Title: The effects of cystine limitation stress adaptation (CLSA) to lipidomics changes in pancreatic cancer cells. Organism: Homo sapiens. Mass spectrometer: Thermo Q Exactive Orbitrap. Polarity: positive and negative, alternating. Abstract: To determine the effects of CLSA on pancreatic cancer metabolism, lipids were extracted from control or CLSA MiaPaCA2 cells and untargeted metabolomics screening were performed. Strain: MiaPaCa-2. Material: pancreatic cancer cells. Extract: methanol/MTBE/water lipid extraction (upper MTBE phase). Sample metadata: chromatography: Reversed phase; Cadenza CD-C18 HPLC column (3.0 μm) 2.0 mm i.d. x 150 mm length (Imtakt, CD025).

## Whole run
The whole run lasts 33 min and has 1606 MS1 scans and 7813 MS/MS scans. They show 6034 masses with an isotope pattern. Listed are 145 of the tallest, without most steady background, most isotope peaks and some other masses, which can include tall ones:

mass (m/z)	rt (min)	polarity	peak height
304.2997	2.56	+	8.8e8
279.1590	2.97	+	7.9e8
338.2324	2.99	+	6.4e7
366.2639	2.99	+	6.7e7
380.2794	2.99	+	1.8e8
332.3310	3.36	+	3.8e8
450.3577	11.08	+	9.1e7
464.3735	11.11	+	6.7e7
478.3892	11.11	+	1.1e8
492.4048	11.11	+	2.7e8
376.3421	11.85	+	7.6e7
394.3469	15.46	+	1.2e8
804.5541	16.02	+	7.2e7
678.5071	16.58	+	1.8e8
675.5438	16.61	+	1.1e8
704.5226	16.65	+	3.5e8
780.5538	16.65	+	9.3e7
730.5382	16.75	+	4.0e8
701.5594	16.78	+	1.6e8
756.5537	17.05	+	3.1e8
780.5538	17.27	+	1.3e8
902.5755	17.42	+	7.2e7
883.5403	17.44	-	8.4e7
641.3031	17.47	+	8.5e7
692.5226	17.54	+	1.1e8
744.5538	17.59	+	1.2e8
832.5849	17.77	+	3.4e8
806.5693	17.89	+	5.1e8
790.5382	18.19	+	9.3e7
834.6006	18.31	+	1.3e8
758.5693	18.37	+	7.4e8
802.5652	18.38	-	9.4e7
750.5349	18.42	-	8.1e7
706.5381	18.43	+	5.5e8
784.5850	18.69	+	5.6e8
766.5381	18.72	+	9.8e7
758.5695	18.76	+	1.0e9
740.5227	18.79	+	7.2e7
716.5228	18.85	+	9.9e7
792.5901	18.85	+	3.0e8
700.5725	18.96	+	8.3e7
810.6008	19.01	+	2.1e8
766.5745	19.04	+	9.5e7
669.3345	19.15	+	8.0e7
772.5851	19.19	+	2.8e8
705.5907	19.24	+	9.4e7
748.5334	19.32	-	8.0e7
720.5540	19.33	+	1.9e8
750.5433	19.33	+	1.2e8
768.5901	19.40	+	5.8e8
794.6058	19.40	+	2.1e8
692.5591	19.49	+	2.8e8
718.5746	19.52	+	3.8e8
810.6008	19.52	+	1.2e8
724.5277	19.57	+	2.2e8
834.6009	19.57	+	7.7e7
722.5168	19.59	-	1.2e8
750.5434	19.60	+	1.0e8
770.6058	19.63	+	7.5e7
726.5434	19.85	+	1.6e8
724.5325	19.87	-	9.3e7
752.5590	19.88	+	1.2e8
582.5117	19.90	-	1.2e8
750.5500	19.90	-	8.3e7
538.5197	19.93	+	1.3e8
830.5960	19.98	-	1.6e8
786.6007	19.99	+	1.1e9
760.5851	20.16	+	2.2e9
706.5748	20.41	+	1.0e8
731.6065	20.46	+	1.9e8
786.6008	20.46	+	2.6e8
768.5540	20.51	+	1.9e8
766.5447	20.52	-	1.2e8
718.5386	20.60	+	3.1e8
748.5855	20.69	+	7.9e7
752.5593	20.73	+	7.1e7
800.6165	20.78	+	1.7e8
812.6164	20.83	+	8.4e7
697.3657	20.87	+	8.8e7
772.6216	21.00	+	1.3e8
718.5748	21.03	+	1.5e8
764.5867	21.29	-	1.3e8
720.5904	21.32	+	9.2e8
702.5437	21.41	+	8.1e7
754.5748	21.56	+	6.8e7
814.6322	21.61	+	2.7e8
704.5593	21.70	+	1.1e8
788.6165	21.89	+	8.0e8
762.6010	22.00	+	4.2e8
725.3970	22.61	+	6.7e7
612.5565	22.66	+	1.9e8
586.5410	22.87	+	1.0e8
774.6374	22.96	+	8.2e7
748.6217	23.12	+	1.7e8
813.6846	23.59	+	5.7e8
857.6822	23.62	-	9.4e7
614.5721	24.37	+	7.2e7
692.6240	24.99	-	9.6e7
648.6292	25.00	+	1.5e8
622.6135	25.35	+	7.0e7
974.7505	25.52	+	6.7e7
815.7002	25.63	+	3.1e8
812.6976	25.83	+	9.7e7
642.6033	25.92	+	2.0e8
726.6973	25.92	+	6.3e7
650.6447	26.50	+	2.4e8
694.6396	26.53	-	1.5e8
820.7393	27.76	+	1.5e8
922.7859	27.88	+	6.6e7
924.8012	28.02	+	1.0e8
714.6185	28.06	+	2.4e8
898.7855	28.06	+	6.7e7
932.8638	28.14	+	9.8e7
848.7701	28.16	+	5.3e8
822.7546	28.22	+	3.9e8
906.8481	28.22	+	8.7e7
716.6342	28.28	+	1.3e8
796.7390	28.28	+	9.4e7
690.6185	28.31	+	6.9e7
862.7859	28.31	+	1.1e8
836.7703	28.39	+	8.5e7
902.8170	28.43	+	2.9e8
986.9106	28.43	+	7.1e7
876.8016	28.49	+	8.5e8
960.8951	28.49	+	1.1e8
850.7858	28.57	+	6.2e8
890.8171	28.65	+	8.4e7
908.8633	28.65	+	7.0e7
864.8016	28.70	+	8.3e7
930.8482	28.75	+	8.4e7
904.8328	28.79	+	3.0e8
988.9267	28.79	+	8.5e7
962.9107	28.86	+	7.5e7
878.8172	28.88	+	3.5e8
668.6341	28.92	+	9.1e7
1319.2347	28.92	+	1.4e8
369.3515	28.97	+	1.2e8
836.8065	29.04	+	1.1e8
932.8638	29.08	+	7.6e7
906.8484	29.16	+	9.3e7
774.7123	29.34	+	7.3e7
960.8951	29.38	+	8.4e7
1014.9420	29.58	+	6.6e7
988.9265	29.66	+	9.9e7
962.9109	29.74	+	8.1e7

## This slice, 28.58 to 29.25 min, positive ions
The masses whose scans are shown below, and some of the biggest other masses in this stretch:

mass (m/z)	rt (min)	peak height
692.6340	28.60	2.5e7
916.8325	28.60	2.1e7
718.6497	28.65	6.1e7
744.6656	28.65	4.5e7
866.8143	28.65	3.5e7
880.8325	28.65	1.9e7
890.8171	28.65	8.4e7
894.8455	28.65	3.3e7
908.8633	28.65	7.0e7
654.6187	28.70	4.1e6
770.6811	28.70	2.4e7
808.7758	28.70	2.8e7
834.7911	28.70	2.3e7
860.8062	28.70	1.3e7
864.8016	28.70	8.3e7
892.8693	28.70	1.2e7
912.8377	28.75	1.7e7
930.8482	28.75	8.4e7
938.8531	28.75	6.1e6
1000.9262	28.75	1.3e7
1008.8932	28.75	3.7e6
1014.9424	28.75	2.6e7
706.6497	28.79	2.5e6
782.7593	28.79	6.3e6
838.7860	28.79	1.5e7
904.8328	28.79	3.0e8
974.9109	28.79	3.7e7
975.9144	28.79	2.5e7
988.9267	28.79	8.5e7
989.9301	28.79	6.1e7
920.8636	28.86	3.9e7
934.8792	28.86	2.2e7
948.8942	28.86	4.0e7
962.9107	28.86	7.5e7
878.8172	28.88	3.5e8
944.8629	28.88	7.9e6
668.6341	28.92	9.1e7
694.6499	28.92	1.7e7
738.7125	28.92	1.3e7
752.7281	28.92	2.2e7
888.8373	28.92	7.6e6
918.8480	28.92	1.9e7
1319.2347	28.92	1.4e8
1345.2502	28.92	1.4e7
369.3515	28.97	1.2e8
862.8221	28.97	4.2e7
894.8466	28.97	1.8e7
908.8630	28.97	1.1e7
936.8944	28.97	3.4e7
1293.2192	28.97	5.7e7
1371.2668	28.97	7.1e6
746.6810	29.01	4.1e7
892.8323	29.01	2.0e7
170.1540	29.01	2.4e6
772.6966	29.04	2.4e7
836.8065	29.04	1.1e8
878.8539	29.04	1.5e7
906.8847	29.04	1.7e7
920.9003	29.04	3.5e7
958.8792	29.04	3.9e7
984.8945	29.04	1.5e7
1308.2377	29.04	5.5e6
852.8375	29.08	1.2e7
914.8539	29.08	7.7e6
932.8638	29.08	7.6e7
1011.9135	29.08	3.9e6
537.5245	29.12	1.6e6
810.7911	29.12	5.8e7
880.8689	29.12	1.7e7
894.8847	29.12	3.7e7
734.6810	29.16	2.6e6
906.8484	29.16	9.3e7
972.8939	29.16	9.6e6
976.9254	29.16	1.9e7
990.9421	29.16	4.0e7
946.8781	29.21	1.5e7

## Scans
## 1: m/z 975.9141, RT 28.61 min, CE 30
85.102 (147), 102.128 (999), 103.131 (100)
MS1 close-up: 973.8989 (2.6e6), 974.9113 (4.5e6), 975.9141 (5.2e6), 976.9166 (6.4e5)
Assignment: Small ions: 102.128 C6H16N+, 85.102 C6H13+.

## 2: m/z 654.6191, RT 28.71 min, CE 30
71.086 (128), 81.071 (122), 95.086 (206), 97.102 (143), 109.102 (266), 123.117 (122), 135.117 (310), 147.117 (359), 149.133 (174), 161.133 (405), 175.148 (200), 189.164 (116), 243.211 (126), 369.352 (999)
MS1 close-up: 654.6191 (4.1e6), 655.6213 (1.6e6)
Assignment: cholesteryl ester; CE 17:1; C44H76O2; [M+NH4]+. The chain is known only by its carbons and double bonds.
Peak assignments: m/z 369.352 C27H45+ | m/z 243.211 C18H27+ | m/z 189.164 C14H21+ | m/z 175.148 C13H19+ | m/z 161.133 C12H17+ | m/z 149.133 C11H17+ | m/z 147.117 C11H15+ | m/z 135.117 C10H15+ | m/z 123.117 C9H15+ | m/z 109.102 C8H13+ | m/z 97.102 C7H13+ | m/z 95.086 C7H11+ | m/z 81.071 C6H9+ | m/z 71.086 C5H11+

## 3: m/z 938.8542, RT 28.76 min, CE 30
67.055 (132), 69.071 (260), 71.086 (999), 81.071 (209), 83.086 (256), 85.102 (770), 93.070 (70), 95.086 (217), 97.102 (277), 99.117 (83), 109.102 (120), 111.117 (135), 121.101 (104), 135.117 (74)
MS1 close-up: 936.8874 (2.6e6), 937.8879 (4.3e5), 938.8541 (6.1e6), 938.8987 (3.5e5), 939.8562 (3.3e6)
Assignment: Ion formula C61H112NO5+; adduct and structure open. This ion alone may not settle the call. Confidence 0.95.
Peak assignments: m/z 135.117 C10H15+ | m/z 121.101 C9H13+ | m/z 111.117 C8H15+ | m/z 109.102 C8H13+ | m/z 99.117 C7H15+ | m/z 97.102 C7H13+ | m/z 95.086 C7H11+ | m/z 93.070 C7H9+ | m/z 85.102 C6H13+ | m/z 83.086 C6H11+ | m/z 81.071 C6H9+ | m/z 71.086 C5H11+ | m/z 69.071 C5H9+ | m/z 67.055 C5H7+

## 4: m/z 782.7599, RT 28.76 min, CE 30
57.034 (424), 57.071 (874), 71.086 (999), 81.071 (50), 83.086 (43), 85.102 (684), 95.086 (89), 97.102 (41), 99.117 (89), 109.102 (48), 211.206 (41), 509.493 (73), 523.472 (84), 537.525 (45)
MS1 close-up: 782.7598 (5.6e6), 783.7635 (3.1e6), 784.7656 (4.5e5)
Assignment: Likely formula C49H96O5 ([M+NH4]+, ion C49H100NO5+). Confidence 0.94. Likely class: Glycerolipids.
Peak assignments: m/z 537.525 C35H69O3+ | m/z 509.493 C33H65O3+ | m/z 211.206 C14H27O+ | m/z 109.102 C8H13+ | m/z 99.117 C7H15+ | m/z 97.102 C7H13+ | m/z 95.086 C7H11+ | m/z 85.102 C6H13+ | m/z 83.086 C6H11+ | m/z 81.071 C6H9+ | m/z 71.086 C5H11+ | m/z 57.071 C4H9+ | m/z 57.034 C3H5O+

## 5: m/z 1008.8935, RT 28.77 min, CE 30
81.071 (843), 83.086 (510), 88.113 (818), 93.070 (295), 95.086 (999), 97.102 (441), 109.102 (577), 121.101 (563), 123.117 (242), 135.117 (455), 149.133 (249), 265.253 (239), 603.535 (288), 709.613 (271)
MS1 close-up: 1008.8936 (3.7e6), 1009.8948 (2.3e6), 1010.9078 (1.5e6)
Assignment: Ion formula C65H118NO6+; adduct and structure open. Confidence 0.99. Likely class: Glycerolipids.
Peak assignments: m/z 709.613 C47H81O4+ | m/z 603.535 C39H71O4+ | m/z 265.253 C18H33O+ | m/z 149.133 C11H17+ | m/z 135.117 C10H15+ | m/z 123.117 C9H15+ | m/z 121.101 C9H13+ | m/z 109.102 C8H13+ | m/z 97.102 C7H13+ | m/z 95.086 C7H11+ | m/z 93.070 C7H9+ | m/z 83.086 C6H11+ | m/z 81.071 C6H9+

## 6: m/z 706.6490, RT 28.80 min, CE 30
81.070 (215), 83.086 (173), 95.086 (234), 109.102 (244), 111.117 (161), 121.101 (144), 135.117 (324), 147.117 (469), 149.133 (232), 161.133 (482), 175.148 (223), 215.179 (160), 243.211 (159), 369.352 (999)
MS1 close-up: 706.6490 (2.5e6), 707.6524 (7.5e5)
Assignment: CE 21:3, C48H80O2, [M+NH4]+; cholesteryl ester by its class-specific fragments. Double-bond position and branching are not determined.
Peak assignments: m/z 369.352 C27H45+ | m/z 243.211 C18H27+ | m/z 215.179 C16H23+ | m/z 175.148 C13H19+ | m/z 161.133 C12H17+ | m/z 149.133 C11H17+ | m/z 147.117 C11H15+ | m/z 135.117 C10H15+ | m/z 121.101 C9H13+ | m/z 111.117 C8H15+ | m/z 109.102 C8H13+ | m/z 95.086 C7H11+ | m/z 83.086 C6H11+ | m/z 81.070 C6H9+

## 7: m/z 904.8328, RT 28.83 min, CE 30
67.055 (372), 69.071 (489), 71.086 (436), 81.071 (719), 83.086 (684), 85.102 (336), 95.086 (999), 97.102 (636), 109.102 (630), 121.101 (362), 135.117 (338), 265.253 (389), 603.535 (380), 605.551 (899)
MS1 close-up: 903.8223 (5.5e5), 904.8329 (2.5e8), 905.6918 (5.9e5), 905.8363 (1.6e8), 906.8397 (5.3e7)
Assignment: Lipid: TG 54:2 (C57H106O6, [M+NH4]+).
Peak assignments: m/z 605.551 C39H73O4+ | m/z 603.535 C39H71O4+ | m/z 265.253 C18H33O+ | m/z 135.117 C10H15+ | m/z 121.101 C9H13+ | m/z 109.102 C8H13+ | m/z 97.102 C7H13+ | m/z 95.086 C7H11+ | m/z 85.102 C6H13+ | m/z 83.086 C6H11+ | m/z 81.071 C6H9+ | m/z 71.086 C5H11+ | m/z 69.071 C5H9+ | m/z 67.055 C5H7+

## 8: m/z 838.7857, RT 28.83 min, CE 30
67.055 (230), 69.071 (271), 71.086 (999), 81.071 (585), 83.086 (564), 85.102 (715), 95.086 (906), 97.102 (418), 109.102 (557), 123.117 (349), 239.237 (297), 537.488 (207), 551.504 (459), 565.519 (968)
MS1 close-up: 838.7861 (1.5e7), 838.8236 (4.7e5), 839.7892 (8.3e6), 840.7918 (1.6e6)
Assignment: Level 3: TG 49:0 | C52H100O6 | [M+NH4]+.
Peak assignments: m/z 565.519 C36H69O4+ | m/z 551.504 C35H67O4+ | m/z 537.488 C34H65O4+ | m/z 239.237 C16H31O+ | m/z 123.117 C9H15+ | m/z 109.102 C8H13+ | m/z 97.102 C7H13+ | m/z 95.086 C7H11+ | m/z 85.102 C6H13+ | m/z 83.086 C6H11+ | m/z 81.071 C6H9+ | m/z 71.086 C5H11+ | m/z 69.071 C5H9+ | m/z 67.055 C5H7+

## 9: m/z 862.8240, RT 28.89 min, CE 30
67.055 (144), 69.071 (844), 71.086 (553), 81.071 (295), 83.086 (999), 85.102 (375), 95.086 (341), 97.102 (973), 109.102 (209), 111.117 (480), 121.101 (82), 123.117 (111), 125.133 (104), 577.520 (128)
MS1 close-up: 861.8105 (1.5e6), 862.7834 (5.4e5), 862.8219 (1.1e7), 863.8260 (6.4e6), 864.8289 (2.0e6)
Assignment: Tentative composition C55H108NO5+. Confidence 0.67.
Peak assignments: m/z 577.520 C37H69O4+ | m/z 125.133 C9H17+ | m/z 123.117 C9H15+ | m/z 121.101 C9H13+ | m/z 111.117 C8H15+ | m/z 109.102 C8H13+ | m/z 97.102 C7H13+ | m/z 95.086 C7H11+ | m/z 85.102 C6H13+ | m/z 83.086 C6H11+ | m/z 81.071 C6H9+ | m/z 71.086 C5H11+ | m/z 69.071 C5H9+ | m/z 67.055 C5H7+

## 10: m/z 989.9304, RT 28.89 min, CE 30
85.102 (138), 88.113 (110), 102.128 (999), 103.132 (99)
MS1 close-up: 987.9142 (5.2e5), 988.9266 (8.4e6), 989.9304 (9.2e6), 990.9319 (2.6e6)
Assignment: Tentative composition C63H122NO6+. What was isolated is the M+1 isotope of that ion. Confidence 0.82.

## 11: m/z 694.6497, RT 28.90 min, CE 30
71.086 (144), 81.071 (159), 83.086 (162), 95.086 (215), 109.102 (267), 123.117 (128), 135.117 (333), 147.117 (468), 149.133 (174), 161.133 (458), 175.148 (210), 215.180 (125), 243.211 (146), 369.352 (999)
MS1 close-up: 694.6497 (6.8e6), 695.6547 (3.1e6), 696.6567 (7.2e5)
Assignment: Level 3: CE 20:2 | C47H80O2 | [M+NH4]+.
Peak assignments: m/z 369.352 C27H45+ | m/z 243.211 C18H27+ | m/z 215.180 C16H23+ | m/z 175.148 C13H19+ | m/z 161.133 C12H17+ | m/z 149.133 C11H17+ | m/z 147.117 C11H15+ | m/z 135.117 C10H15+ | m/z 123.117 C9H15+ | m/z 109.102 C8H13+ | m/z 95.086 C7H11+ | m/z 83.086 C6H11+ | m/z 81.071 C6H9+ | m/z 71.086 C5H11+

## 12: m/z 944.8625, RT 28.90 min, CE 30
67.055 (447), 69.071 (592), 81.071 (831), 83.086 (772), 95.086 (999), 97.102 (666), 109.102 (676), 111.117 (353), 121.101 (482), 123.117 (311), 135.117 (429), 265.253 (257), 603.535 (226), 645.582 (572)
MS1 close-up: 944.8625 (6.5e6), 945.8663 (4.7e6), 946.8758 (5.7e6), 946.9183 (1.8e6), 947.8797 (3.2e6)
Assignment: Tentative composition C60H114NO6+. Confidence 0.80.
Peak assignments: m/z 645.582 C42H77O4+ | m/z 603.535 C39H71O4+ | m/z 265.253 C18H33O+ | m/z 135.117 C10H15+ | m/z 123.117 C9H15+ | m/z 121.101 C9H13+ | m/z 111.117 C8H15+ | m/z 109.102 C8H13+ | m/z 97.102 C7H13+ | m/z 95.086 C7H11+ | m/z 83.086 C6H11+ | m/z 81.071 C6H9+ | m/z 69.071 C5H9+ | m/z 67.055 C5H7+

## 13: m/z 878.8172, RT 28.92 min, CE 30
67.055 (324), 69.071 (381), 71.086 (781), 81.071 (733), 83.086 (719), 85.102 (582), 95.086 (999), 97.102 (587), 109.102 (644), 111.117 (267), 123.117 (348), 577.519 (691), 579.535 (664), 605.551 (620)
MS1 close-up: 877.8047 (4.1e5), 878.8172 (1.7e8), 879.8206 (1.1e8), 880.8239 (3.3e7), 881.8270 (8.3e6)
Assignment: Lipid: TG 52:1 (C55H104O6, [M+NH4]+).
Peak assignments: m/z 605.551 C39H73O4+ | m/z 579.535 C37H71O4+ | m/z 577.519 C37H69O4+ | m/z 123.117 C9H15+ | m/z 111.117 C8H15+ | m/z 109.102 C8H13+ | m/z 97.102 C7H13+ | m/z 95.086 C7H11+ | m/z 85.102 C6H13+ | m/z 83.086 C6H11+ | m/z 81.071 C6H9+ | m/z 71.086 C5H11+ | m/z 69.071 C5H9+ | m/z 67.055 C5H7+

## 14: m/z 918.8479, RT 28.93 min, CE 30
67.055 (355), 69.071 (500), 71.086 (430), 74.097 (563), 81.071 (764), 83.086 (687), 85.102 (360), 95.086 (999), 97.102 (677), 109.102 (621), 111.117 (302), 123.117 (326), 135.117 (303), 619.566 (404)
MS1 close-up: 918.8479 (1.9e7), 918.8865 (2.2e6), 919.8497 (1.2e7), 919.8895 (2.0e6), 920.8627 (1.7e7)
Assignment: Ion formula C58H112NO6+; adduct and structure open. Confidence 1.00. Likely class: Glycerolipids.
Peak assignments: m/z 619.566 C40H75O4+ | m/z 135.117 C10H15+ | m/z 123.117 C9H15+ | m/z 111.117 C8H15+ | m/z 109.102 C8H13+ | m/z 97.102 C7H13+ | m/z 95.086 C7H11+ | m/z 85.102 C6H13+ | m/z 83.086 C6H11+ | m/z 81.071 C6H9+ | m/z 71.086 C5H11+ | m/z 69.071 C5H9+ | m/z 67.055 C5H7+

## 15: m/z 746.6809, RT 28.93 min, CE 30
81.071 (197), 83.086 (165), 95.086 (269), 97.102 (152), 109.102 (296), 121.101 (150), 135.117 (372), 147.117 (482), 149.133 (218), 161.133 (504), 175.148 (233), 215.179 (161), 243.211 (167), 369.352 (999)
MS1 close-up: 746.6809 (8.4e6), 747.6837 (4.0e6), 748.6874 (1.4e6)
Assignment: Fragments are those of a cholesteryl ester. Mass fits CE 24:4, C51H84O2, as [M+NH4]+.
Peak assignments: m/z 369.352 C27H45+ | m/z 243.211 C18H27+ | m/z 215.179 C16H23+ | m/z 175.148 C13H19+ | m/z 161.133 C12H17+ | m/z 149.133 C11H17+ | m/z 147.117 C11H15+ | m/z 135.117 C10H15+ | m/z 121.101 C9H13+ | m/z 109.102 C8H13+ | m/z 97.102 C7H13+ | m/z 95.086 C7H11+ | m/z 83.086 C6H11+ | m/z 81.071 C6H9+

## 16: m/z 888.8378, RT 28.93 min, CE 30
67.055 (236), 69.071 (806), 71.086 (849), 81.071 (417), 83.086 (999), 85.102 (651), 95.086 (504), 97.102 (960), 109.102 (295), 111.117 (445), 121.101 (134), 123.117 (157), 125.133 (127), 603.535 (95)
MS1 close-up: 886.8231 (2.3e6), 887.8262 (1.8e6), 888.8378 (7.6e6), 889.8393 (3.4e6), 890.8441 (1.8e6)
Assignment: Tentative composition C57H110NO5+.
Peak assignments: m/z 603.535 C39H71O4+ | m/z 125.133 C9H17+ | m/z 123.117 C9H15+ | m/z 121.101 C9H13+ | m/z 111.117 C8H15+ | m/z 109.102 C8H13+ | m/z 97.102 C7H13+ | m/z 95.086 C7H11+ | m/z 85.102 C6H13+ | m/z 83.086 C6H11+ | m/z 81.071 C6H9+ | m/z 71.086 C5H11+ | m/z 69.071 C5H9+ | m/z 67.055 C5H7+

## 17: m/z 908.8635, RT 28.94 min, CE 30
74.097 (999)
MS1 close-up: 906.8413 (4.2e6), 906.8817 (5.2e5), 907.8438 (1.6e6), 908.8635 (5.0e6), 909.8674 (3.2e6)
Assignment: Ion formula C57H114NO6+; adduct and structure open. Confidence 0.96. Likely class: Glycerolipids.

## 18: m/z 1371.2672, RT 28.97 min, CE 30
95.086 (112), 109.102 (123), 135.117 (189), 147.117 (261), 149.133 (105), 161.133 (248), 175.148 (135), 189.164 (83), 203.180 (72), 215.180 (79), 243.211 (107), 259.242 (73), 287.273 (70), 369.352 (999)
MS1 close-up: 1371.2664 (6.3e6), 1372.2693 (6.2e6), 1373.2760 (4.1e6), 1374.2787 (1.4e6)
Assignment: Probably CE 20:2, C47H80O2, as [2M+NH4]+. This ion alone may not settle the call. Confidence 0.82.
Peak assignments: m/z 369.352 C27H45+ | m/z 287.273 C21H35+ | m/z 259.242 C19H31+ | m/z 243.211 C18H27+ | m/z 215.180 C16H23+ | m/z 203.180 C15H23+ | m/z 189.164 C14H21+ | m/z 175.148 C13H19+ | m/z 161.133 C12H17+ | m/z 149.133 C11H17+ | m/z 147.117 C11H15+ | m/z 135.117 C10H15+ | m/z 109.102 C8H13+ | m/z 95.086 C7H11+

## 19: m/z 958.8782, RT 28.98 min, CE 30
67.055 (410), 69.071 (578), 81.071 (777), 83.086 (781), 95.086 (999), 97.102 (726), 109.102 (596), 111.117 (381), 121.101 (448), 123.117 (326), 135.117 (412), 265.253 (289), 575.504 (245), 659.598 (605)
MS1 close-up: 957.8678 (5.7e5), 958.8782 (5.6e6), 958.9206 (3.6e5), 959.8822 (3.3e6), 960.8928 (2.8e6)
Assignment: Ion formula C61H116NO6+; adduct and structure open. Confidence 1.00. Likely class: Glycerolipids.
Peak assignments: m/z 659.598 C43H79O4+ | m/z 575.504 C37H67O4+ | m/z 265.253 C18H33O+ | m/z 135.117 C10H15+ | m/z 123.117 C9H15+ | m/z 121.101 C9H13+ | m/z 111.117 C8H15+ | m/z 109.102 C8H13+ | m/z 97.102 C7H13+ | m/z 95.086 C7H11+ | m/z 83.086 C6H11+ | m/z 81.071 C6H9+ | m/z 69.071 C5H9+ | m/z 67.055 C5H7+

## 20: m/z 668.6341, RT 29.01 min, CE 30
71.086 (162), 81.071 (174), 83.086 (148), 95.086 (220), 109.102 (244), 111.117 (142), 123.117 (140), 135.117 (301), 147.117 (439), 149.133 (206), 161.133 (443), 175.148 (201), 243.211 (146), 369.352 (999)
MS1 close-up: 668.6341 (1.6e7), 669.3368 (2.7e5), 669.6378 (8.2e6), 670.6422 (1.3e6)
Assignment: [M+NH4]+ of CE 18:1, C45H78O2 (rule-based lipid annotation).
Peak assignments: m/z 369.352 C27H45+ | m/z 243.211 C18H27+ | m/z 175.148 C13H19+ | m/z 161.133 C12H17+ | m/z 149.133 C11H17+ | m/z 147.117 C11H15+ | m/z 135.117 C10H15+ | m/z 123.117 C9H15+ | m/z 111.117 C8H15+ | m/z 109.102 C8H13+ | m/z 95.086 C7H11+ | m/z 83.086 C6H11+ | m/z 81.071 C6H9+ | m/z 71.086 C5H11+

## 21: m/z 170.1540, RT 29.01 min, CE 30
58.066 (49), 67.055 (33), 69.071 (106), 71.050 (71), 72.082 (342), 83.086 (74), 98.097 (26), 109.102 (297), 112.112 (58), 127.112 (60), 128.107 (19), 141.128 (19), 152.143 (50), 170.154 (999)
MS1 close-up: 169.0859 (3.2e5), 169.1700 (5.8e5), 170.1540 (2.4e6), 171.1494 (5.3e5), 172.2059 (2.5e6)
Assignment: Likely formula C10H19NO ([M+H]+, ion C10H20NO+). Confidence 0.71.
Peak assignments: m/z 170.154 precursor | m/z 152.143 C10H18N+ (H2O lost) | m/z 141.128 C9H17O+ (CH3N lost) | m/z 128.107 C7H14NO+ (C3H6 lost) | m/z 127.112 C8H15O+ (C2H5N lost) | m/z 112.112 C7H14N+ (C3H6O lost) | m/z 109.102 C8H13+ (C2H7NO lost) | m/z 98.097 C6H12N+ (C4H8O lost) | m/z 83.086 C6H11+ (C4H9NO lost) | m/z 72.082 C4H10N+ (C6H10O lost) | m/z 71.050 C4H7O+ (C6H13N lost) | m/z 69.071 C5H9+ | m/z 67.055 C5H7+ | m/z 58.066 C3H8N+

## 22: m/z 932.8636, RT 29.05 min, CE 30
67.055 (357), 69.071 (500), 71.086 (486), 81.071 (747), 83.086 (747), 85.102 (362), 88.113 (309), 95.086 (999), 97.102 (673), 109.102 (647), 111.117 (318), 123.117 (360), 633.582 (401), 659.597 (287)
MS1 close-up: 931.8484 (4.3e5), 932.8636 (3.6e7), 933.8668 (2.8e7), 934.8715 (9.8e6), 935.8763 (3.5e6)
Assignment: Ion formula C59H114NO6+; adduct and structure open. Confidence 1.00. Likely class: Glycerolipids.
Peak assignments: m/z 659.597 C43H79O4+ | m/z 633.582 C41H77O4+ | m/z 123.117 C9H15+ | m/z 111.117 C8H15+ | m/z 109.102 C8H13+ | m/z 97.102 C7H13+ | m/z 95.086 C7H11+ | m/z 85.102 C6H13+ | m/z 83.086 C6H11+ | m/z 81.071 C6H9+ | m/z 71.086 C5H11+ | m/z 69.071 C5H9+ | m/z 67.055 C5H7+

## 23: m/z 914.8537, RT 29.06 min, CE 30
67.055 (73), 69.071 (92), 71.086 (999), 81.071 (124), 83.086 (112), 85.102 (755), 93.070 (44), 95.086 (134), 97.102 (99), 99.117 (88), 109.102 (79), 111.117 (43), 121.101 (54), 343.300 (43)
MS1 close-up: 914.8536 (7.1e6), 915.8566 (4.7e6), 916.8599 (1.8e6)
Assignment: Likely formula C59H108O5 ([M+NH4]+, ion C59H112NO5+). Confidence 0.91. Likely class: Glycerolipids.
Peak assignments: m/z 343.300 C24H39O+ | m/z 121.101 C9H13+ | m/z 111.117 C8H15+ | m/z 109.102 C8H13+ | m/z 99.117 C7H15+ | m/z 97.102 C7H13+ | m/z 95.086 C7H11+ | m/z 93.070 C7H9+ | m/z 85.102 C6H13+ | m/z 83.086 C6H11+ | m/z 81.071 C6H9+ | m/z 71.086 C5H11+ | m/z 69.071 C5H9+ | m/z 67.055 C5H7+

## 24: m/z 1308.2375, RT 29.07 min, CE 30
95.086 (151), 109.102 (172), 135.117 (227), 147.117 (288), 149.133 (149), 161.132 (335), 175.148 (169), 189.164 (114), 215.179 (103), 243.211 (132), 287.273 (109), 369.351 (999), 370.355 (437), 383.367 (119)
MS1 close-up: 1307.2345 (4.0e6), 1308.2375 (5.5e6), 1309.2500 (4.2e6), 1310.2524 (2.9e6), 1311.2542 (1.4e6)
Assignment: Small ions: 161.132 C12H17+, 149.133 C11H17+, 147.117 C11H15+, 135.117 C10H15+, 109.102 C8H13+, 95.086 C7H11+.

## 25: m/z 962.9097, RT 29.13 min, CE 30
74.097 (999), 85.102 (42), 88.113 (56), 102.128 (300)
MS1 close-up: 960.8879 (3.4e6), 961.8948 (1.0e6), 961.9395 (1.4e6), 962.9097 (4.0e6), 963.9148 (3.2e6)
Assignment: Ion formula C61H120NO6+; adduct and structure open. Confidence 0.97. Likely class: Glycerolipids.
Peak assignments: m/z 85.102 C6H13+

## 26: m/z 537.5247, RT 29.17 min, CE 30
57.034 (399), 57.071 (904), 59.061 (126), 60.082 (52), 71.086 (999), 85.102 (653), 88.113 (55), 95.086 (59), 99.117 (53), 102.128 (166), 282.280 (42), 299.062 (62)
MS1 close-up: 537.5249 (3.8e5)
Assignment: Small ions: 102.128 C6H16N+, 99.117 C7H15+, 95.086 C7H11+, 88.113 C5H14N+, 85.102 C6H13+, 71.086 C5H11+.

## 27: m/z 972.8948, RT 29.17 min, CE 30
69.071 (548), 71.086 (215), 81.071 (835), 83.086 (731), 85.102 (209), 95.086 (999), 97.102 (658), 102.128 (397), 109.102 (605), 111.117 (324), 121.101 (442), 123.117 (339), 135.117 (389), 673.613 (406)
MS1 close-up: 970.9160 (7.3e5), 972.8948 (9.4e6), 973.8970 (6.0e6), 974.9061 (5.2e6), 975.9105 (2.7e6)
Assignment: Ion formula C62H118NO6+; adduct and structure open. Confidence 0.98. Likely class: Glycerolipids.
Peak assignments: m/z 673.613 C44H81O4+ | m/z 135.117 C10H15+ | m/z 123.117 C9H15+ | m/z 121.101 C9H13+ | m/z 111.117 C8H15+ | m/z 109.102 C8H13+ | m/z 97.102 C7H13+ | m/z 95.086 C7H11+ | m/z 85.102 C6H13+ | m/z 83.086 C6H11+ | m/z 81.071 C6H9+ | m/z 71.086 C5H11+ | m/z 69.071 C5H9+

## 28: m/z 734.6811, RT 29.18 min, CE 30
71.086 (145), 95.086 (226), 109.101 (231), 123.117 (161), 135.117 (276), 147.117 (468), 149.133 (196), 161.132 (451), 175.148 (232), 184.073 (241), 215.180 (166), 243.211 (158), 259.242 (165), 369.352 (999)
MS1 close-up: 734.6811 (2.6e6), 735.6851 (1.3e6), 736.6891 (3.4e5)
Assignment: Level 3: CE 23:3 | C50H84O2 | [M+NH4]+.
Peak assignments: m/z 369.352 C27H45+ | m/z 259.242 C19H31+ | m/z 243.211 C18H27+ | m/z 215.180 C16H23+ | m/z 175.148 C13H19+ | m/z 161.132 C12H17+ | m/z 149.133 C11H17+ | m/z 147.117 C11H15+ | m/z 135.117 C10H15+ | m/z 123.117 C9H15+ | m/z 109.101 C8H13+ | m/z 95.086 C7H11+ | m/z 71.086 C5H11+

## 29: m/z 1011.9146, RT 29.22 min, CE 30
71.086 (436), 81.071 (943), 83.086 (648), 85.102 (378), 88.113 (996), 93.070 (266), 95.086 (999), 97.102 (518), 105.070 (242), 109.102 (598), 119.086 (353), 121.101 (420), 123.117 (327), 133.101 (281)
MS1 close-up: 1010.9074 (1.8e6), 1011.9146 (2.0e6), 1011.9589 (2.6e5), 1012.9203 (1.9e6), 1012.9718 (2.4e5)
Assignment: Ion formula C65H120NO6+; adduct and structure open. Confidence 0.93. Likely class: Glycerolipids. What was isolated is the M+1 isotope of that ion.

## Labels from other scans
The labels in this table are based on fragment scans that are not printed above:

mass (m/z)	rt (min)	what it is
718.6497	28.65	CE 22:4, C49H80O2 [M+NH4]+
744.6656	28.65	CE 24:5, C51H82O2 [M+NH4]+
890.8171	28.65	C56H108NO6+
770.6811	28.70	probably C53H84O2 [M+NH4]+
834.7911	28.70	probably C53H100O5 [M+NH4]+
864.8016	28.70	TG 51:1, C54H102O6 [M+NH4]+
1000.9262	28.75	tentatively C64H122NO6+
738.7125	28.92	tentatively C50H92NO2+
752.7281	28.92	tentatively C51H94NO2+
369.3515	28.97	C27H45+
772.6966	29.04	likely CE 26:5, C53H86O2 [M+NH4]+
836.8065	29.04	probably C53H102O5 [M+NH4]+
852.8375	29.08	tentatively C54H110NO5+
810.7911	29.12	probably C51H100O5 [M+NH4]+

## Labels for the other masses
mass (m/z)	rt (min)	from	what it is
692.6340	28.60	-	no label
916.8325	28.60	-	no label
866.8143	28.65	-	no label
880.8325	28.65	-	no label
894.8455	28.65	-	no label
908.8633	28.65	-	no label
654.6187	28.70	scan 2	CE 17:1, C44H76O2 [M+NH4]+
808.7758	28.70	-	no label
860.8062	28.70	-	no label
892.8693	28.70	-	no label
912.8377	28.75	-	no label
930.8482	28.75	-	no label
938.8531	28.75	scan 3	probably C61H112NO5+
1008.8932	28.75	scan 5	C65H118NO6+
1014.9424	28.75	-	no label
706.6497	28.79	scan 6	CE 21:3, C48H80O2 [M+NH4]+
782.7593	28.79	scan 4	probably C49H96O5 [M+NH4]+
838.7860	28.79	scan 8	TG 49:0, C52H100O6 [M+NH4]+
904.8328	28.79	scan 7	TG 54:2, C57H106O6 [M+NH4]+
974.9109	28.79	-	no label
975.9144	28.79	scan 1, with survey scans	probably an isotope peak of 974.9109
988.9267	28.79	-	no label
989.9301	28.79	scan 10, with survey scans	probably an isotope peak of 988.9267
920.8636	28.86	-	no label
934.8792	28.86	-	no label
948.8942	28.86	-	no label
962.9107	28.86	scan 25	C61H120NO6+
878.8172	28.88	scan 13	TG 52:1, C55H104O6 [M+NH4]+
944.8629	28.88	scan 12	tentatively C60H114NO6+
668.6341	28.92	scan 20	CE 18:1, C45H78O2 [M+NH4]+
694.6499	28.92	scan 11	CE 20:2, C47H80O2 [M+NH4]+
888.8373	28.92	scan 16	tentatively C57H110NO5+
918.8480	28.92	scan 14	C58H112NO6+
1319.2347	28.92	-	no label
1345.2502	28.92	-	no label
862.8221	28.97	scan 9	tentatively C55H108NO5+
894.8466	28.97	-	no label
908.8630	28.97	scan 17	C57H114NO6+
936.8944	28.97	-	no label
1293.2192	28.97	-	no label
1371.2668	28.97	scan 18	likely CE 20:2, C47H80O2 [2M+NH4]+
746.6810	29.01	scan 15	CE 24:4, C51H84O2 [M+NH4]+
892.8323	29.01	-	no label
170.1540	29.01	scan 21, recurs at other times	probably C10H19NO [M+H]+ (perhaps background, or a peak's tail)
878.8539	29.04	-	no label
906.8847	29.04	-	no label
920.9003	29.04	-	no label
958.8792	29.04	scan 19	C61H116NO6+
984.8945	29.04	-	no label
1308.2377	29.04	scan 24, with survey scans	probably an isotope peak of 1307.2336
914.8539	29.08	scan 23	probably C59H108O5 [M+NH4]+
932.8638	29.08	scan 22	C59H114NO6+
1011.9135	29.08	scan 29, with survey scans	probably an isotope peak of 1010.9092
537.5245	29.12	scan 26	no label
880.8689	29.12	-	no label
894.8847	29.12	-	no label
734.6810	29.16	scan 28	CE 23:3, C50H84O2 [M+NH4]+
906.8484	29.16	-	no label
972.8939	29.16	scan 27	C62H118NO6+
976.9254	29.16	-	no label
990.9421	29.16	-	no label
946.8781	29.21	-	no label